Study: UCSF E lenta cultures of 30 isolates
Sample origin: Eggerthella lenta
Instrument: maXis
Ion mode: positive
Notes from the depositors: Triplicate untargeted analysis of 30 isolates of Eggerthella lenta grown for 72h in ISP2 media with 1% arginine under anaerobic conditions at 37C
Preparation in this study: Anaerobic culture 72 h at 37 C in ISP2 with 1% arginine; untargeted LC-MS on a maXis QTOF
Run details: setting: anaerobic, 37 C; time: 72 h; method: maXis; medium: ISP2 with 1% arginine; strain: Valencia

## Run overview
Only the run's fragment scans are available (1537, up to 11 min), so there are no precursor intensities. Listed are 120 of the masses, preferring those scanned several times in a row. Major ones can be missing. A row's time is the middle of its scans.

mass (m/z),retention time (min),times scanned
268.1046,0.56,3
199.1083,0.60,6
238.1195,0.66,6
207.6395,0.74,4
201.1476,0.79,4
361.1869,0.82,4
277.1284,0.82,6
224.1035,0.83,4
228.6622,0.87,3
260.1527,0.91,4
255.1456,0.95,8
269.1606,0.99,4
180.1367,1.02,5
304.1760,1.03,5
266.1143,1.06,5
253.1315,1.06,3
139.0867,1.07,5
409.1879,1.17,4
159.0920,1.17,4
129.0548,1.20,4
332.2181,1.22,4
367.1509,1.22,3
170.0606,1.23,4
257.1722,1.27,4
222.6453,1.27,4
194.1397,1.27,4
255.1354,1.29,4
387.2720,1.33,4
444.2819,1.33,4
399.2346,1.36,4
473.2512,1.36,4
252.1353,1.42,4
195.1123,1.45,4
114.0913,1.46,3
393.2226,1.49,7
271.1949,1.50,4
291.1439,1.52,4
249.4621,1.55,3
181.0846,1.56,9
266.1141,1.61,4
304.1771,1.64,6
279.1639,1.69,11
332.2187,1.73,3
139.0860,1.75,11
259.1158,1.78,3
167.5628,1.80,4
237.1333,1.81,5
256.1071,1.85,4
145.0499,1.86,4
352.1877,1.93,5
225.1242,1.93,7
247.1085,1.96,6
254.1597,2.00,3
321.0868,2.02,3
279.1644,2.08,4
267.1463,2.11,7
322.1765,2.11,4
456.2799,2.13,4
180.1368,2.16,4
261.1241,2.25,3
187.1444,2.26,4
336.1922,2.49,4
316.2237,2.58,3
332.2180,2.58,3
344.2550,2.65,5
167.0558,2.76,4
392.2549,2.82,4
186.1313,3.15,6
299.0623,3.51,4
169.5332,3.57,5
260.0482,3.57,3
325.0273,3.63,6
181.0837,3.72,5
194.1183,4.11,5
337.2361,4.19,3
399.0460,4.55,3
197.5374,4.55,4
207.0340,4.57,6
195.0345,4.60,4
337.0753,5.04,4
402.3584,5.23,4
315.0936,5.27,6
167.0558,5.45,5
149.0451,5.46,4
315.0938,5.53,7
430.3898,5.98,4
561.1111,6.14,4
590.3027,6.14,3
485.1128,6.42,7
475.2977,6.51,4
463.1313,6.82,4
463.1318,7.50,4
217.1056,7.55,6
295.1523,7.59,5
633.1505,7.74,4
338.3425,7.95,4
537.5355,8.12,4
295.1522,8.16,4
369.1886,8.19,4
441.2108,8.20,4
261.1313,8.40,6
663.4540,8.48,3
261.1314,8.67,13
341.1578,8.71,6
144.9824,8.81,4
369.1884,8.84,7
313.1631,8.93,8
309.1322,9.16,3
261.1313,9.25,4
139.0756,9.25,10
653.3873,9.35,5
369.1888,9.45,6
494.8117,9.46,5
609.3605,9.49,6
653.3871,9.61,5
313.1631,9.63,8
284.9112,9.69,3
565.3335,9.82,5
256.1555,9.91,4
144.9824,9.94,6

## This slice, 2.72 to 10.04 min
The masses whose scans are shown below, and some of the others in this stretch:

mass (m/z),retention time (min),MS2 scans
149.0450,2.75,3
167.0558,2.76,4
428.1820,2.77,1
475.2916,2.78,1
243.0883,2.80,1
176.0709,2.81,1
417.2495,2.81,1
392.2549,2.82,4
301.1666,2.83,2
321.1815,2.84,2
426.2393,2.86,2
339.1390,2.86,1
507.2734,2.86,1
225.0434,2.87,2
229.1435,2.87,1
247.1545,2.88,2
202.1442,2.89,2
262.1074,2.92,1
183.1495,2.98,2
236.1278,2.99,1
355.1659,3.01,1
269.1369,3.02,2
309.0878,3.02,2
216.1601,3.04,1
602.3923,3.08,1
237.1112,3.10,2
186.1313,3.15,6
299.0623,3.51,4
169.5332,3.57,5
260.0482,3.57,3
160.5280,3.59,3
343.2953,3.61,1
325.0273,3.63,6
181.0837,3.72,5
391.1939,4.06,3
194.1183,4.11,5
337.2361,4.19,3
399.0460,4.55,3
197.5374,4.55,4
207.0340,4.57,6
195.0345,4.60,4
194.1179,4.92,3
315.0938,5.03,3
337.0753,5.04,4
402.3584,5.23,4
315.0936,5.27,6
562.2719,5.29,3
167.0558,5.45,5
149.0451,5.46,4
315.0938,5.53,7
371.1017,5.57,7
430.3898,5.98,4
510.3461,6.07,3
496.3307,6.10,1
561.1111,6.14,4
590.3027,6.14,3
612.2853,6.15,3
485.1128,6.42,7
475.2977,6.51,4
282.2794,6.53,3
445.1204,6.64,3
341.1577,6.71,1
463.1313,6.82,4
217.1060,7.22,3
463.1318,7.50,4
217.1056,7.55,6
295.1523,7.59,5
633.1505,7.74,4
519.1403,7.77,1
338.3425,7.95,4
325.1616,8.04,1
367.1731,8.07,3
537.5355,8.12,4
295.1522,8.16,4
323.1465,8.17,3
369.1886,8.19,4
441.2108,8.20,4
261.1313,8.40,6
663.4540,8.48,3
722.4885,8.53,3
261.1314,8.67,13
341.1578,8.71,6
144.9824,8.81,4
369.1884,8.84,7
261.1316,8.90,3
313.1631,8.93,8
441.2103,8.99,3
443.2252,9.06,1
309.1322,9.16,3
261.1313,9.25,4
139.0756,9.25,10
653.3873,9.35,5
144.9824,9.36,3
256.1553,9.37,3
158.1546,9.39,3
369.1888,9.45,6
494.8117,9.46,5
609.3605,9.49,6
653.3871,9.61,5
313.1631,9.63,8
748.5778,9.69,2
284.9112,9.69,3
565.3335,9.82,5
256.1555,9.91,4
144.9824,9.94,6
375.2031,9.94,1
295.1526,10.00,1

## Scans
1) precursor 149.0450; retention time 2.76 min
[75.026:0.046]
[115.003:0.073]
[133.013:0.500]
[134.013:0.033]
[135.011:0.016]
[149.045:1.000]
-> Ion formula probably C5H9O5+. A better scan would help confirm this.
Annotated peaks: 115.003 C4H3O4+ | 133.013 C4H5O5+ (CH4 lost) | 149.045 C5H9O5+ (precursor)

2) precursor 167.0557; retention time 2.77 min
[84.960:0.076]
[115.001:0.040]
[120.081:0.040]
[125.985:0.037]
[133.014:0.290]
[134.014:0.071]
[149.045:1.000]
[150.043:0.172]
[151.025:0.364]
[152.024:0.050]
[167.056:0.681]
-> Ion formula probably C6H15OS2+. This ion alone may not settle the call.
Annotated peaks: 133.014 C5H9S2+ | 149.045 C6H13S2+ (H2O lost) | 151.025 C5H11OS2+ (CH4 lost) | 167.056 C6H15OS2+ (precursor)

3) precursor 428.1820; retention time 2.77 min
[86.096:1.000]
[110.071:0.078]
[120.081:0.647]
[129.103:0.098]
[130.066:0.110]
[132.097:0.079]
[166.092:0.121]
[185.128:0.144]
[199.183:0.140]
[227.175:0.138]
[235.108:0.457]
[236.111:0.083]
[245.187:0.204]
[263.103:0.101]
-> [M+H]+ of C22H25N3O6; a weak lead is Asp-Phe-Phe, NC(CC(=O)O)C(=O)NC(Cc1ccccc1)C(=O)NC(Cc1ccccc1)C(=O)O or something close to it.
Annotated peaks: 86.096 C5H12N+ | 110.071 C5H8N3+ | 120.081 C8H10N+ | 129.103 C6H13N2O+ | 130.066 C9H8N+ | 185.128 C9H17N2O2+ | 235.108 C12H15N2O3+ | 263.103 C13H15N2O4+

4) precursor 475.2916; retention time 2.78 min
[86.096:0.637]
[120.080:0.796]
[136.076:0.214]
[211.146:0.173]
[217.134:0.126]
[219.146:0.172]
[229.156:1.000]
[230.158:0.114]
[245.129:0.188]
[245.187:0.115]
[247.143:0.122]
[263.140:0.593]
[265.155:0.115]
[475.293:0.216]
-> Ion formula probably C25H39N4O5+.
Annotated peaks: 86.096 C5H12N+ | 120.080 C8H10N+ | 136.076 C8H10NO+ | 217.134 C13H17N2O+ | 219.146 C8H19N4O3+ | 229.156 C11H21N2O3+ | 245.129 C14H17N2O2+ | 245.187 C12H25N2O3+ | 247.143 C14H19N2O2+ | 263.140 C14H19N2O3+ | 265.155 C14H21N2O3+ | 475.293 C25H39N4O5+ (precursor)

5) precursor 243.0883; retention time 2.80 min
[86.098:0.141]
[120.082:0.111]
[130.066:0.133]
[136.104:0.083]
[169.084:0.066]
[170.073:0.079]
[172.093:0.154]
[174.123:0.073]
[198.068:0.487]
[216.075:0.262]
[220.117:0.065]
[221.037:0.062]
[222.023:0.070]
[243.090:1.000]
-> Neutral losses: CH3NO to 198.068. Low-mass fragments fit 130.066 C9H8N+. Often a marker: 130.066 (indole methylene); isomers are possible.

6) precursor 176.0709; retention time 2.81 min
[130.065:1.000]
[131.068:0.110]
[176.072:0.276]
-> Likely Indole-3-acetic acid, O=C(O)Cc1c[nH]c2ccccc12 (C10H9NO2, [M+H]+). Likely class: Indoles and derivatives.
Annotated peaks: 130.065 C9H8N+ indolylmethyl (quinolinium) | 176.072 C10H10NO2+ (precursor)
Possible structures for C10H9NO2 [M+H]+ (probability): 0.71 Indole-3-acetic acid, O=C(O)Cc1c[nH]c2ccccc12 | 0.29 not listed

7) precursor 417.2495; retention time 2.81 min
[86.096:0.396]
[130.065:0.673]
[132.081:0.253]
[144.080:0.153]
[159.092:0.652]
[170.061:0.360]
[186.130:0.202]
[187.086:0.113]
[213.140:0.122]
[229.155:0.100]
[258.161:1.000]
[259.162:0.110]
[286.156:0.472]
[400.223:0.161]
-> [M+H]+ of C22H32N4O4; a weak lead is CCC(C)C(NC(=O)C(NC(=O)C(N)Cc1c[nH]c2ccccc12)C(C)C)C(=O)O or something close to it.
Annotated peaks: 86.096 C5H12N+ | 130.065 C9H8N+ | 132.081 C9H10N+ | 144.080 C10H10N+ | 159.092 C10H11N2+ | 170.061 C11H8NO+ | 187.086 C11H11N2O+ | 213.140 C14H17N2+ | 229.155 C11H21N2O3+ | 258.161 C15H20N3O+ | 286.156 C16H20N3O2+ | 400.223 C22H30N3O4+ (NH3 lost)
Possible structures for C22H32N4O4 [M+H]+ (probability): 0.37 CCC(C)C(NC(=O)C(NC(=O)C(N)Cc1c[nH]c2ccccc12)C(C)C)C(=O)O | 0.17 CC(C)CC(NC(=O)C(NC(=O)C(N)Cc1c[nH]c2ccccc12)C(C)C)C(=O)O | 0.46 not listed

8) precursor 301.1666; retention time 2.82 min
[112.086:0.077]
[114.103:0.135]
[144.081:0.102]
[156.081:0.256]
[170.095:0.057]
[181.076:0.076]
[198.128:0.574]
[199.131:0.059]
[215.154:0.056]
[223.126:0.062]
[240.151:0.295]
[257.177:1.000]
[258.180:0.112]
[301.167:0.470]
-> Ion formula probably C16H21N4O2+.
Annotated peaks: 112.086 C5H10N3+ | 114.103 C5H12N3+ | 144.081 C10H10N+ | 156.081 C11H10N+ | 181.076 C12H9N2+ | 198.128 C14H16N+ | 215.154 C14H19N2+ (C2H2N2O2 lost) | 240.151 C15H18N3+ (CH3NO2 lost) | 257.177 C15H21N4+ (CO2 lost) | 301.167 C16H21N4O2+ (precursor)

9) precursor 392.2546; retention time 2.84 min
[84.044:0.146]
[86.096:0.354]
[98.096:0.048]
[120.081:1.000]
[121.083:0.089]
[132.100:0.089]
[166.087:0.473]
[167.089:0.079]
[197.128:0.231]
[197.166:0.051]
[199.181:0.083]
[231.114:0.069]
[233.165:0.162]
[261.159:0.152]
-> [M+H]+ of C21H33N3O4; a weak lead is Phe-Leu-Ile, CCC(C)C(NC(=O)C(CC(C)C)NC(=O)C(N)Cc1ccccc1)C(=O)O or something close to it.
Annotated peaks: 84.044 C4H6NO+ | 86.096 C5H12N+ | 98.096 C6H12N+ | 120.081 C8H10N+ | 166.087 C9H12NO2+ | 197.128 C10H17N2O2+ | 197.166 C11H21N2O+ | 199.181 C11H23N2O+ | 231.114 C13H15N2O2+ | 233.165 C14H21N2O+ | 261.159 C15H21N2O2+

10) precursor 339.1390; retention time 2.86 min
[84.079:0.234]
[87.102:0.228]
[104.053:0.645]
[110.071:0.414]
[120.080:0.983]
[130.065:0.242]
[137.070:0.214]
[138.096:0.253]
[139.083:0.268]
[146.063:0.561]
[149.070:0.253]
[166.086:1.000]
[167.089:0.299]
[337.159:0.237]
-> Low-mass fragments fit 130.065 C9H8N+, 120.080 C8H10N+, 110.071 C5H8N3+. Often a marker: 130.065 (indole methylene), 120.080 (phenylalanine immonium), 110.071 (histidine immonium); isomers are possible.

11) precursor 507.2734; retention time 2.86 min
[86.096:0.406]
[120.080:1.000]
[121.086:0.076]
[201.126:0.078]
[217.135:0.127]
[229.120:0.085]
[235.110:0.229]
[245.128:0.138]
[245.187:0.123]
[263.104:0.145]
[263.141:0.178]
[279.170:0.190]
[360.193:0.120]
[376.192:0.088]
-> Low-mass fragments fit 120.080 C8H10N+, 86.096 C5H12N+. Often a marker: 120.080 (phenylalanine immonium), 86.096 (leucine or isoleucine immonium); isomers are possible.

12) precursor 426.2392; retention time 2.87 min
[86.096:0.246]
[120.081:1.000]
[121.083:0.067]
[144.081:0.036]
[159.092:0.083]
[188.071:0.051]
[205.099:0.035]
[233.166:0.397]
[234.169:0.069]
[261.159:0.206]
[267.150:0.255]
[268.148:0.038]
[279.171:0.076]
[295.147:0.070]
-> C24H32N3O4+; most likely C24H31N3O4 as [M+H]+. No structure assigned. Likely class: Polypeptides.
Annotated peaks: 86.096 C5H12N+ | 120.081 C8H10N+ | 159.092 C10H11N2+ | 188.071 C11H10NO2+ | 233.166 C14H21N2O+ | 261.159 C15H21N2O2+ | 267.150 C17H19N2O+ | 279.171 C15H23N2O3+ | 295.147 C23H19+
Possible structures for C24H31N3O4 [M+H]+ (probability): 0.25 Phe-Leu-Phe, CC(C)CC(NC(=O)C(N)Cc1ccccc1)C(=O)NC(Cc1ccccc1)C(=O)O | 0.14 Leu-Phe-Phe, CC(C)CC(N)C(=O)NC(Cc1ccccc1)C(=O)NC(Cc1ccccc1)C(=O)O | 0.04 Phe-Phe-Leu, CC(C)CC(NC(=O)C(Cc1ccccc1)NC(=O)C(N)Cc1ccccc1)C(=O)O | 0.03 Phe-Ile-Phe, CCC(C)C(NC(=O)C(N)Cc1ccccc1)C(=O)NC(Cc1ccccc1)C(=O)O | 0.54 not listed

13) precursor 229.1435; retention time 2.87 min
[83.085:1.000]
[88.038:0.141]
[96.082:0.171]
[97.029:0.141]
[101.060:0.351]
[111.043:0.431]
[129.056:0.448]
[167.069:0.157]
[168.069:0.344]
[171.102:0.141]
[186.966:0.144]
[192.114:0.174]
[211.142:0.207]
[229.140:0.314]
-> Ion formula probably C12H21O4+.

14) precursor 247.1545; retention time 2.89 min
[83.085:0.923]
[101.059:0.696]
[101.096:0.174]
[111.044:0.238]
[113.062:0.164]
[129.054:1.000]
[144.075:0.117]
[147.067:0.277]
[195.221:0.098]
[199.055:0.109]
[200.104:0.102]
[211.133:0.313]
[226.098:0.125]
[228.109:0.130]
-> Ion formula probably C12H23O5+.
Annotated peaks: 83.085 C6H11+ | 101.059 C5H9O2+ | 101.096 C6H13O+ | 111.044 C6H7O2+ | 211.133 C12H19O3+ (2 H2O lost)
Possible structures for C12H22O5 [M+H]+ (probability): 0.08 6-(4-hydroxyhexoxy)-6-oxohexanoic acid, CCC(O)CCCOC(=O)CCCCC(=O)O | 0.07 6-(3-hydroxyhexoxy)-6-oxohexanoic acid, CCCC(O)CCOC(=O)CCCCC(=O)O | 0.05 6-(5-hydroxyhexoxy)-6-oxohexanoic acid, CC(O)CCCCOC(=O)CCCCC(=O)O | 0.04 6-(6-hydroxyhexoxy)-6-oxohexanoic acid, O=C(O)CCCCC(=O)OCCCCCCO (in silico) | 0.03 COC(=O)CCCCCCC(=O)OCCCO (in silico) | 0.73 not listed

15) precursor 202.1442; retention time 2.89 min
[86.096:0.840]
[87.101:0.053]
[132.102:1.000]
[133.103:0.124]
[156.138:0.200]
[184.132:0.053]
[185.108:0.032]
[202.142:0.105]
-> C10H20NO3+; most likely C10H19NO3 as [M+H]+. No structure assigned. Likely class: Carboxylic acids and derivatives. A better scan would help confirm this.
Annotated peaks: 86.096 C5H12N+ | 132.102 C6H14NO2+ (C4H6O lost) | 156.138 C9H18NO+ (CH2O2 lost) | 202.142 C10H20NO3+ (precursor)

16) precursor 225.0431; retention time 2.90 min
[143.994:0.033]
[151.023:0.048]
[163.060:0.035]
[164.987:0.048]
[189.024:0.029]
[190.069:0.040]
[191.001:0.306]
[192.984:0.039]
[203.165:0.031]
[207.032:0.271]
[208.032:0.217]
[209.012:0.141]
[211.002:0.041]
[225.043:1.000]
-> Neutral losses: H2O to 207.032.

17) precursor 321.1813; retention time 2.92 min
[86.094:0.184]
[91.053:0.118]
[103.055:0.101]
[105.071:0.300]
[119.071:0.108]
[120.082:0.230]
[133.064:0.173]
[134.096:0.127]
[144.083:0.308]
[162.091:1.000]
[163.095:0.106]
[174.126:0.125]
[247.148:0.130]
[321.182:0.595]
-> C17H25N2O4+; most likely C17H24N2O4 as [M+H]+. No structure assigned. Likely class: Carboxylic acids and derivatives.
Annotated peaks: 103.055 C8H7+ | 105.071 C8H9+ | 119.071 C5H11O3+ | 134.096 C9H12N+ | 162.091 C10H12NO+ | 321.182 C17H25N2O4+ (precursor)

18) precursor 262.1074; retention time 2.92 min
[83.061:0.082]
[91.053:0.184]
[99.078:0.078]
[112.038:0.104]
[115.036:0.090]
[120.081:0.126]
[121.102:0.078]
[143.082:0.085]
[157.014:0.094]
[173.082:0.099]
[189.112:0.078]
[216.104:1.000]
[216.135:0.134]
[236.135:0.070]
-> Ion formula probably C14H16NO4+.

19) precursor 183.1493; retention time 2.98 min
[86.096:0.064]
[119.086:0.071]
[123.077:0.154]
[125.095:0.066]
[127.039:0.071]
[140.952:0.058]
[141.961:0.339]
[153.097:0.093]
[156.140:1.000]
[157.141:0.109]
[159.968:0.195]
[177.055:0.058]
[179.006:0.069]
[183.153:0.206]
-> Composition C10H19N2O+; not identified further. A better scan would help confirm this.

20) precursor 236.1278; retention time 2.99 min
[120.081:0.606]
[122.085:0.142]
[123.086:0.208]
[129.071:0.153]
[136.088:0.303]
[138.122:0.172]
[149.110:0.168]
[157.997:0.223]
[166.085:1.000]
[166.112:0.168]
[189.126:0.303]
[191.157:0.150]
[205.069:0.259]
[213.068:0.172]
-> Composition C13H18NO3+; not identified further. A better scan would help confirm this.

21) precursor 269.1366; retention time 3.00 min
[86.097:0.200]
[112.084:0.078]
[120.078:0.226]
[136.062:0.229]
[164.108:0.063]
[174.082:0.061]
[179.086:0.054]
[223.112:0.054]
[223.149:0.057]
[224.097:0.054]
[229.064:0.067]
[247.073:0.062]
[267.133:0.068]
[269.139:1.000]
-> Low-mass fragments fit 164.108 C10H14NO+, 86.097 C5H12N+. Often a marker: 86.097 (leucine or isoleucine immonium); isomers are possible.

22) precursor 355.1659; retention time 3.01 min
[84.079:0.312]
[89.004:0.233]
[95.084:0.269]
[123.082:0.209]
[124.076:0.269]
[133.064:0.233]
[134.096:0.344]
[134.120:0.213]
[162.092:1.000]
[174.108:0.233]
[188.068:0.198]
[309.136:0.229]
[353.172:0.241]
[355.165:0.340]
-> C20H23N2O4+; most likely C20H22N2O4 as [M+H]+. No structure assigned.

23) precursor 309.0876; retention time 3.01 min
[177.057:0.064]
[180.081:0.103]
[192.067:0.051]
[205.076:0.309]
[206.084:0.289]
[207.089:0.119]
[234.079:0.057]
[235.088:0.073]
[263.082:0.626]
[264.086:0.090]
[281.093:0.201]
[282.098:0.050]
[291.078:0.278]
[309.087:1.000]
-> [M+H]+ of C17H12N2O4; best candidate, uncertain: Flazin, O=C(O)c1cc2c([nH]c3ccccc32)c(-c2ccc(CO)o2)n1.
Annotated peaks: 177.057 C13H7N+• | 180.081 C13H10N+ | 205.076 C14H9N2+ | 206.084 C14H10N2+• | 235.088 C15H11N2O+ (C2H2O3 lost) | 263.082 C16H11N2O2+ (CH2O2 lost) | 281.093 C16H13N2O3+ (CO lost) | 291.078 C17H11N2O3+ (H2O lost) | 309.087 C17H13N2O4+ (precursor)
Possible structures for C17H12N2O4 [M+H]+ (probability): 0.51 Flazin, O=C(O)c1cc2c([nH]c3ccccc32)c(-c2ccc(CO)o2)n1 | 0.03 O=C1c2ncccc2-c2[nH]c(=O)c3cc(CO)c(CO)cc3c21 | 0.46 not listed

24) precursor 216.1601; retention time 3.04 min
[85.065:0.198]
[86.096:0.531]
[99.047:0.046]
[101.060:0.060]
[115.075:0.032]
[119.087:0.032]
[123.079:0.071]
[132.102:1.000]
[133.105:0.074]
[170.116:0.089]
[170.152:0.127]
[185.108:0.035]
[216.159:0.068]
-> C11H22NO3+; most likely C11H21NO3 as [M+H]+. No structure assigned. Likely class: Carboxylic acids and derivatives. A better scan would help confirm this.
Annotated peaks: 85.065 C5H9O+ | 86.096 C5H12N+ | 101.060 C5H9O2+ | 132.102 C6H14NO2+ (C5H8O lost) | 216.159 C11H22NO3+ (precursor)
Possible structures for C11H21NO3 [M+H]+ (probability): 0.05 2-(pentanoylamino)hexanoic acid, CCCCC(=O)NC(CCCC)C(=O)O | 0.04 4-methyl-2-(2-methylbutanoylamino)pentanoic acid, CCC(C)C(=O)NC(CC(C)C)C(=O)O | 0.03 4-methyl-2-(pentanoylamino)pentanoic acid, CCCCC(=O)NC(CC(C)C)C(=O)O (in silico) | 0.88 not listed

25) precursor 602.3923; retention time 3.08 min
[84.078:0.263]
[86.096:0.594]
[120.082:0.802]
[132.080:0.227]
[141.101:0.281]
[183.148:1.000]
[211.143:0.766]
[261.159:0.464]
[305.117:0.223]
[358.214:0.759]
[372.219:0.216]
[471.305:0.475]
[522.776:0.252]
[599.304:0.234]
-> Low-mass fragments fit 120.082 C8H10N+, 86.096 C5H12N+. Often a marker: 120.082 (phenylalanine immonium), 86.096 (leucine or isoleucine immonium); isomers are possible.

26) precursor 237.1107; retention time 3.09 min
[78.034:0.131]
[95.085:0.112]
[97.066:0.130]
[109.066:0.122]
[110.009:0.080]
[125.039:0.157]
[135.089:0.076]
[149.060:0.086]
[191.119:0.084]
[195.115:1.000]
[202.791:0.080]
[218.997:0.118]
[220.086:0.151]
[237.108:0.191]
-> Ion formula probably C11H18NaO4+. A better scan would help confirm this.

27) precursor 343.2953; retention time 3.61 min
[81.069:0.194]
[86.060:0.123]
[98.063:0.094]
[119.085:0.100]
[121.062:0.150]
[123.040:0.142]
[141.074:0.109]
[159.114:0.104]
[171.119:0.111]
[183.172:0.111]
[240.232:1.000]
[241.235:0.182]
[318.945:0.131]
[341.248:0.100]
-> Ion formula probably C19H39N2O3+.
Annotated peaks: 81.069 C6H9+ | 86.060 C4H8NO+ | 119.085 C9H11+ | 121.062 C3H9N2O3+ | 159.114 C7H15N2O2+ | 240.232 C15H30NO+

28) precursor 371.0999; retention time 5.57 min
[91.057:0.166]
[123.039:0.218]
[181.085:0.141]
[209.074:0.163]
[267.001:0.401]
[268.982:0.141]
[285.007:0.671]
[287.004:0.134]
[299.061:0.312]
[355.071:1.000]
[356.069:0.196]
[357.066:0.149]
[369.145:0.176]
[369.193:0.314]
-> Reads as siloxane background ion.

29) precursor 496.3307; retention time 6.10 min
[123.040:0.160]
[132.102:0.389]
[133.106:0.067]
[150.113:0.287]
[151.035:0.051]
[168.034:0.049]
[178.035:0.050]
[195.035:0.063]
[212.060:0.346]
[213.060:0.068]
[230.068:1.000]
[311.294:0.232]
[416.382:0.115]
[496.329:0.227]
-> C24H50NO7S+; most likely C24H49NO7S as [M+H]+. No structure assigned. A better scan would help confirm this.
Annotated peaks: 132.102 C6H14NO2+ | 150.113 C6H16NO3+ | 168.034 C4H10NO4S+ | 178.035 C5H8NO6+ | 212.060 C6H14NO5S+ | 213.060 C10H13O3S+ | 230.068 C6H16NO6S+ | 311.294 C20H39O2+ | 496.329 C24H50NO7S+ (precursor)
Possible structures for C24H49NO7S [M+H]+ (probability): 0.17 CCCCCCCCCCCCCCCCCC(=O)OCCN(CCO)CCOS(=O)(=O)O (in silico) | 0.83 not listed

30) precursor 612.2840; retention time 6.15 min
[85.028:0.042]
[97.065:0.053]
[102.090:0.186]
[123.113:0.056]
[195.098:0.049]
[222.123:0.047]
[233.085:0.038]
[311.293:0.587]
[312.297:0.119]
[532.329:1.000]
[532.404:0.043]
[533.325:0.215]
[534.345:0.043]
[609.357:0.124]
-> Neutral losses: SO3 to 532.329. Low-mass fragments fit 97.065 C6H9O+.

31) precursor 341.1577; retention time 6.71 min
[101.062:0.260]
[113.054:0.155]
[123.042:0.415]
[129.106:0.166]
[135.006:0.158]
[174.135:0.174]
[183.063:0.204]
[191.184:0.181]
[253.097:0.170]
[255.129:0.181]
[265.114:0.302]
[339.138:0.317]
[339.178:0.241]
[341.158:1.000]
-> Ion formula probably C15H26NaO7+. This spectrum alone may not be enough to confirm it. Much of the strong signal is not assigned to this ion.

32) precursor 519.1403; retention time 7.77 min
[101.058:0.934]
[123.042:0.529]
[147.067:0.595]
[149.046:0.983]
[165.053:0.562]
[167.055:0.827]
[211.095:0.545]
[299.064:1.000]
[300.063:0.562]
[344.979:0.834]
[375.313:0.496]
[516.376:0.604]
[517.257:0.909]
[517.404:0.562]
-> Reads as siloxane background ion. A better scan would help confirm this.

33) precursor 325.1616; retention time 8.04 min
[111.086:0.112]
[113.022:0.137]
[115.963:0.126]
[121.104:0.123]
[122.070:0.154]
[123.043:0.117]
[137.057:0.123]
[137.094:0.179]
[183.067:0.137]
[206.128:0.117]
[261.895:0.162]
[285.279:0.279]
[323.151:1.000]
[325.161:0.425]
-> Ion formula probably C15H26NaO6+. This spectrum alone may not be enough to confirm it. Much of the strong signal is not assigned to this ion.

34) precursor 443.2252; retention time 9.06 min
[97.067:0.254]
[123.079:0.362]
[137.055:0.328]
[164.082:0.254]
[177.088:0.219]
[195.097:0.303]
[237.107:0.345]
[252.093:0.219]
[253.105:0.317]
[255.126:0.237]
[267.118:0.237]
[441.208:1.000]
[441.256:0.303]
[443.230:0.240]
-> No confident match or formula.

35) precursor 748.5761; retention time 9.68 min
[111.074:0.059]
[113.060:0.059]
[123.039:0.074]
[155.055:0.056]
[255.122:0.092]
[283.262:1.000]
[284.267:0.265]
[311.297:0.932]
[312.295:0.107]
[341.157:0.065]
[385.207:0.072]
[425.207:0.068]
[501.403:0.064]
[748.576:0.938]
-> Low-mass fragments fit 113.060 C6H9O2+.

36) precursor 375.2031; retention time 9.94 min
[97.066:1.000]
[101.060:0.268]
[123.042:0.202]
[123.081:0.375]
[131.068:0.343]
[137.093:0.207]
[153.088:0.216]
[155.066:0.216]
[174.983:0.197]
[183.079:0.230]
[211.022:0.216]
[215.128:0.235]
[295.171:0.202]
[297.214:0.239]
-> Low-mass fragments fit 123.081 C8H11O+, 97.066 C6H9O+.

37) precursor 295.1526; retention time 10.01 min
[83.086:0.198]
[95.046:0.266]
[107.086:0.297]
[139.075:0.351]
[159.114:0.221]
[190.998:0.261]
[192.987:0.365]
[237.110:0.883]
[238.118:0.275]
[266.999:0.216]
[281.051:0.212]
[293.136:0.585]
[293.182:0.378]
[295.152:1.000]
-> Reads as inorganic or metal-containing ion. A better scan would help confirm this.

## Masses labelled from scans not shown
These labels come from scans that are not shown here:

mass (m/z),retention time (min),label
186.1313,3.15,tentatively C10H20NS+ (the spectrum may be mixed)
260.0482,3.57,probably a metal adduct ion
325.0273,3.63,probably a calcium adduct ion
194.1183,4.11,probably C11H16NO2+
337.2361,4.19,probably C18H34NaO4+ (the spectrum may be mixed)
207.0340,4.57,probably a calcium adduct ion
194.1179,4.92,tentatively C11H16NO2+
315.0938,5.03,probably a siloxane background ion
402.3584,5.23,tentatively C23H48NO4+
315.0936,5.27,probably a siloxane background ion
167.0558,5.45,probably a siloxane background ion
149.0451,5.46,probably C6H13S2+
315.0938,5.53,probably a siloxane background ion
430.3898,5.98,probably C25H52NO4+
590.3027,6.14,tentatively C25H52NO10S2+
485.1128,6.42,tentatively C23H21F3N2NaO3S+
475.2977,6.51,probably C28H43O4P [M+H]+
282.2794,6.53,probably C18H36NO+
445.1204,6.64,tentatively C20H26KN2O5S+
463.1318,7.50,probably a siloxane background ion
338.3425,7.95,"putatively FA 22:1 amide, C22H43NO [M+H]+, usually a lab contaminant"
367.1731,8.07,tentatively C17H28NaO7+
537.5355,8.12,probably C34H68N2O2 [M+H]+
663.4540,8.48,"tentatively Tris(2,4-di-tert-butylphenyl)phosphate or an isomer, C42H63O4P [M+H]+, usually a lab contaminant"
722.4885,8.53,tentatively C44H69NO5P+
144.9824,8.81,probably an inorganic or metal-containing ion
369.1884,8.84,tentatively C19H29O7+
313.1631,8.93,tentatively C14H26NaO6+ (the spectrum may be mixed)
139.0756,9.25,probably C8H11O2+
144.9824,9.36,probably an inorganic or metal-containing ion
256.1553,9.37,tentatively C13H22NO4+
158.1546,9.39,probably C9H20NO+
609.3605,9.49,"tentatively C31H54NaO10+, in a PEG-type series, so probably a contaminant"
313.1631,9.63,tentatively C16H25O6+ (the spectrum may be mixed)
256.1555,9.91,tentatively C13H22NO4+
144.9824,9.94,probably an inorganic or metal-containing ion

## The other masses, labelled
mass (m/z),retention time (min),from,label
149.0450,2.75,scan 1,tentatively C5H9O5+
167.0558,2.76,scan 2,tentatively C6H15OS2+
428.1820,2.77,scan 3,"tentatively Asp-Phe-Phe or an isomer, C22H25N3O6 [M+H]+"
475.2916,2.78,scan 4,tentatively C25H39N4O5+
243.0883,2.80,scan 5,unassigned
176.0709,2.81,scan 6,"likely Indole-3-acetic acid, C10H9NO2 [M+H]+"
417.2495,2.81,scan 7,"tentatively CCC(C)C(NC(=O)C(NC(=O)C(N)Cc1c[nH]c2ccccc12)C(C)C)C(=O)O or an isomer, C22H32N4O4 [M+H]+"
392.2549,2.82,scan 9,"tentatively Phe-Leu-Ile or an isomer, C21H33N3O4 [M+H]+"
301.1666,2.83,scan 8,tentatively C16H21N4O2+
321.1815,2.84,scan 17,probably C17H24N2O4 [M+H]+
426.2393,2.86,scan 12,probably C24H31N3O4 [M+H]+
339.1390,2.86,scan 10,unassigned
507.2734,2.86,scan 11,unassigned
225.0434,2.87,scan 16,unassigned
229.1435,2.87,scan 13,tentatively C12H21O4+
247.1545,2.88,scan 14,tentatively C12H23O5+
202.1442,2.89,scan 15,probably C10H19NO3 [M+H]+
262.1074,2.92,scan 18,tentatively C14H16NO4+
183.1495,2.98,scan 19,probably C10H19N2O+
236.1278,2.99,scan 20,probably C13H18NO3+
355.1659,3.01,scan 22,probably C20H22N2O4 [M+H]+
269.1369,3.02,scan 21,unassigned
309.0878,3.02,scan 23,"tentatively Flazin, C17H12N2O4 [M+H]+"
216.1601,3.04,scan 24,probably C11H21NO3 [M+H]+
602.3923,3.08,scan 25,unassigned
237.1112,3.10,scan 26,tentatively C11H18NaO4+
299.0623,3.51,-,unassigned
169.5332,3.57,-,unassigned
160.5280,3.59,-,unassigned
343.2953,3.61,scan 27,tentatively C19H39N2O3+
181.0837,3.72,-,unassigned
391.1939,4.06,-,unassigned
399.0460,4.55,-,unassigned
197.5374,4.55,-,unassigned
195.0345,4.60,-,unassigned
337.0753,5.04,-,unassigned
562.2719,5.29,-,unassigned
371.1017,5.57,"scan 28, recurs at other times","probably a siloxane background ion (perhaps background, or a peak's tail)"
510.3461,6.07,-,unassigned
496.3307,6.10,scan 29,probably C24H49NO7S [M+H]+
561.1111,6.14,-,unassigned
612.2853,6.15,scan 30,unassigned
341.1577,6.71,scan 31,tentatively C15H26NaO7+ (the spectrum may be mixed)
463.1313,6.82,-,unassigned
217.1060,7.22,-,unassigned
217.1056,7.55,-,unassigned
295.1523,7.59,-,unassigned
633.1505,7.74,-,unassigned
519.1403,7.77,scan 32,probably a siloxane background ion
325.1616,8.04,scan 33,tentatively C15H26NaO6+ (the spectrum may be mixed)
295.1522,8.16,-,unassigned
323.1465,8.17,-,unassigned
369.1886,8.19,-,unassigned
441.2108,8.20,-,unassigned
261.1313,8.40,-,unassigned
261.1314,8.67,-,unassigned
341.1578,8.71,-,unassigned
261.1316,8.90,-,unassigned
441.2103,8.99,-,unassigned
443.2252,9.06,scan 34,unassigned
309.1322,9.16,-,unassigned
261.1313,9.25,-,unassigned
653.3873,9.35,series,"probably an ethoxylated polymer, in a series 44.026 Da apart in neutral mass"
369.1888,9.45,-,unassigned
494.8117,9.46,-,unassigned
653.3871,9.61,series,"probably an ethoxylated polymer, in a series 44.026 Da apart in neutral mass"
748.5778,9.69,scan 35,unassigned
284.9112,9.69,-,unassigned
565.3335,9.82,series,"probably an ethoxylated polymer, in a series 44.026 Da apart in neutral mass"
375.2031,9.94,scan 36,unassigned
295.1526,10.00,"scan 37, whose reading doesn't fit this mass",unassigned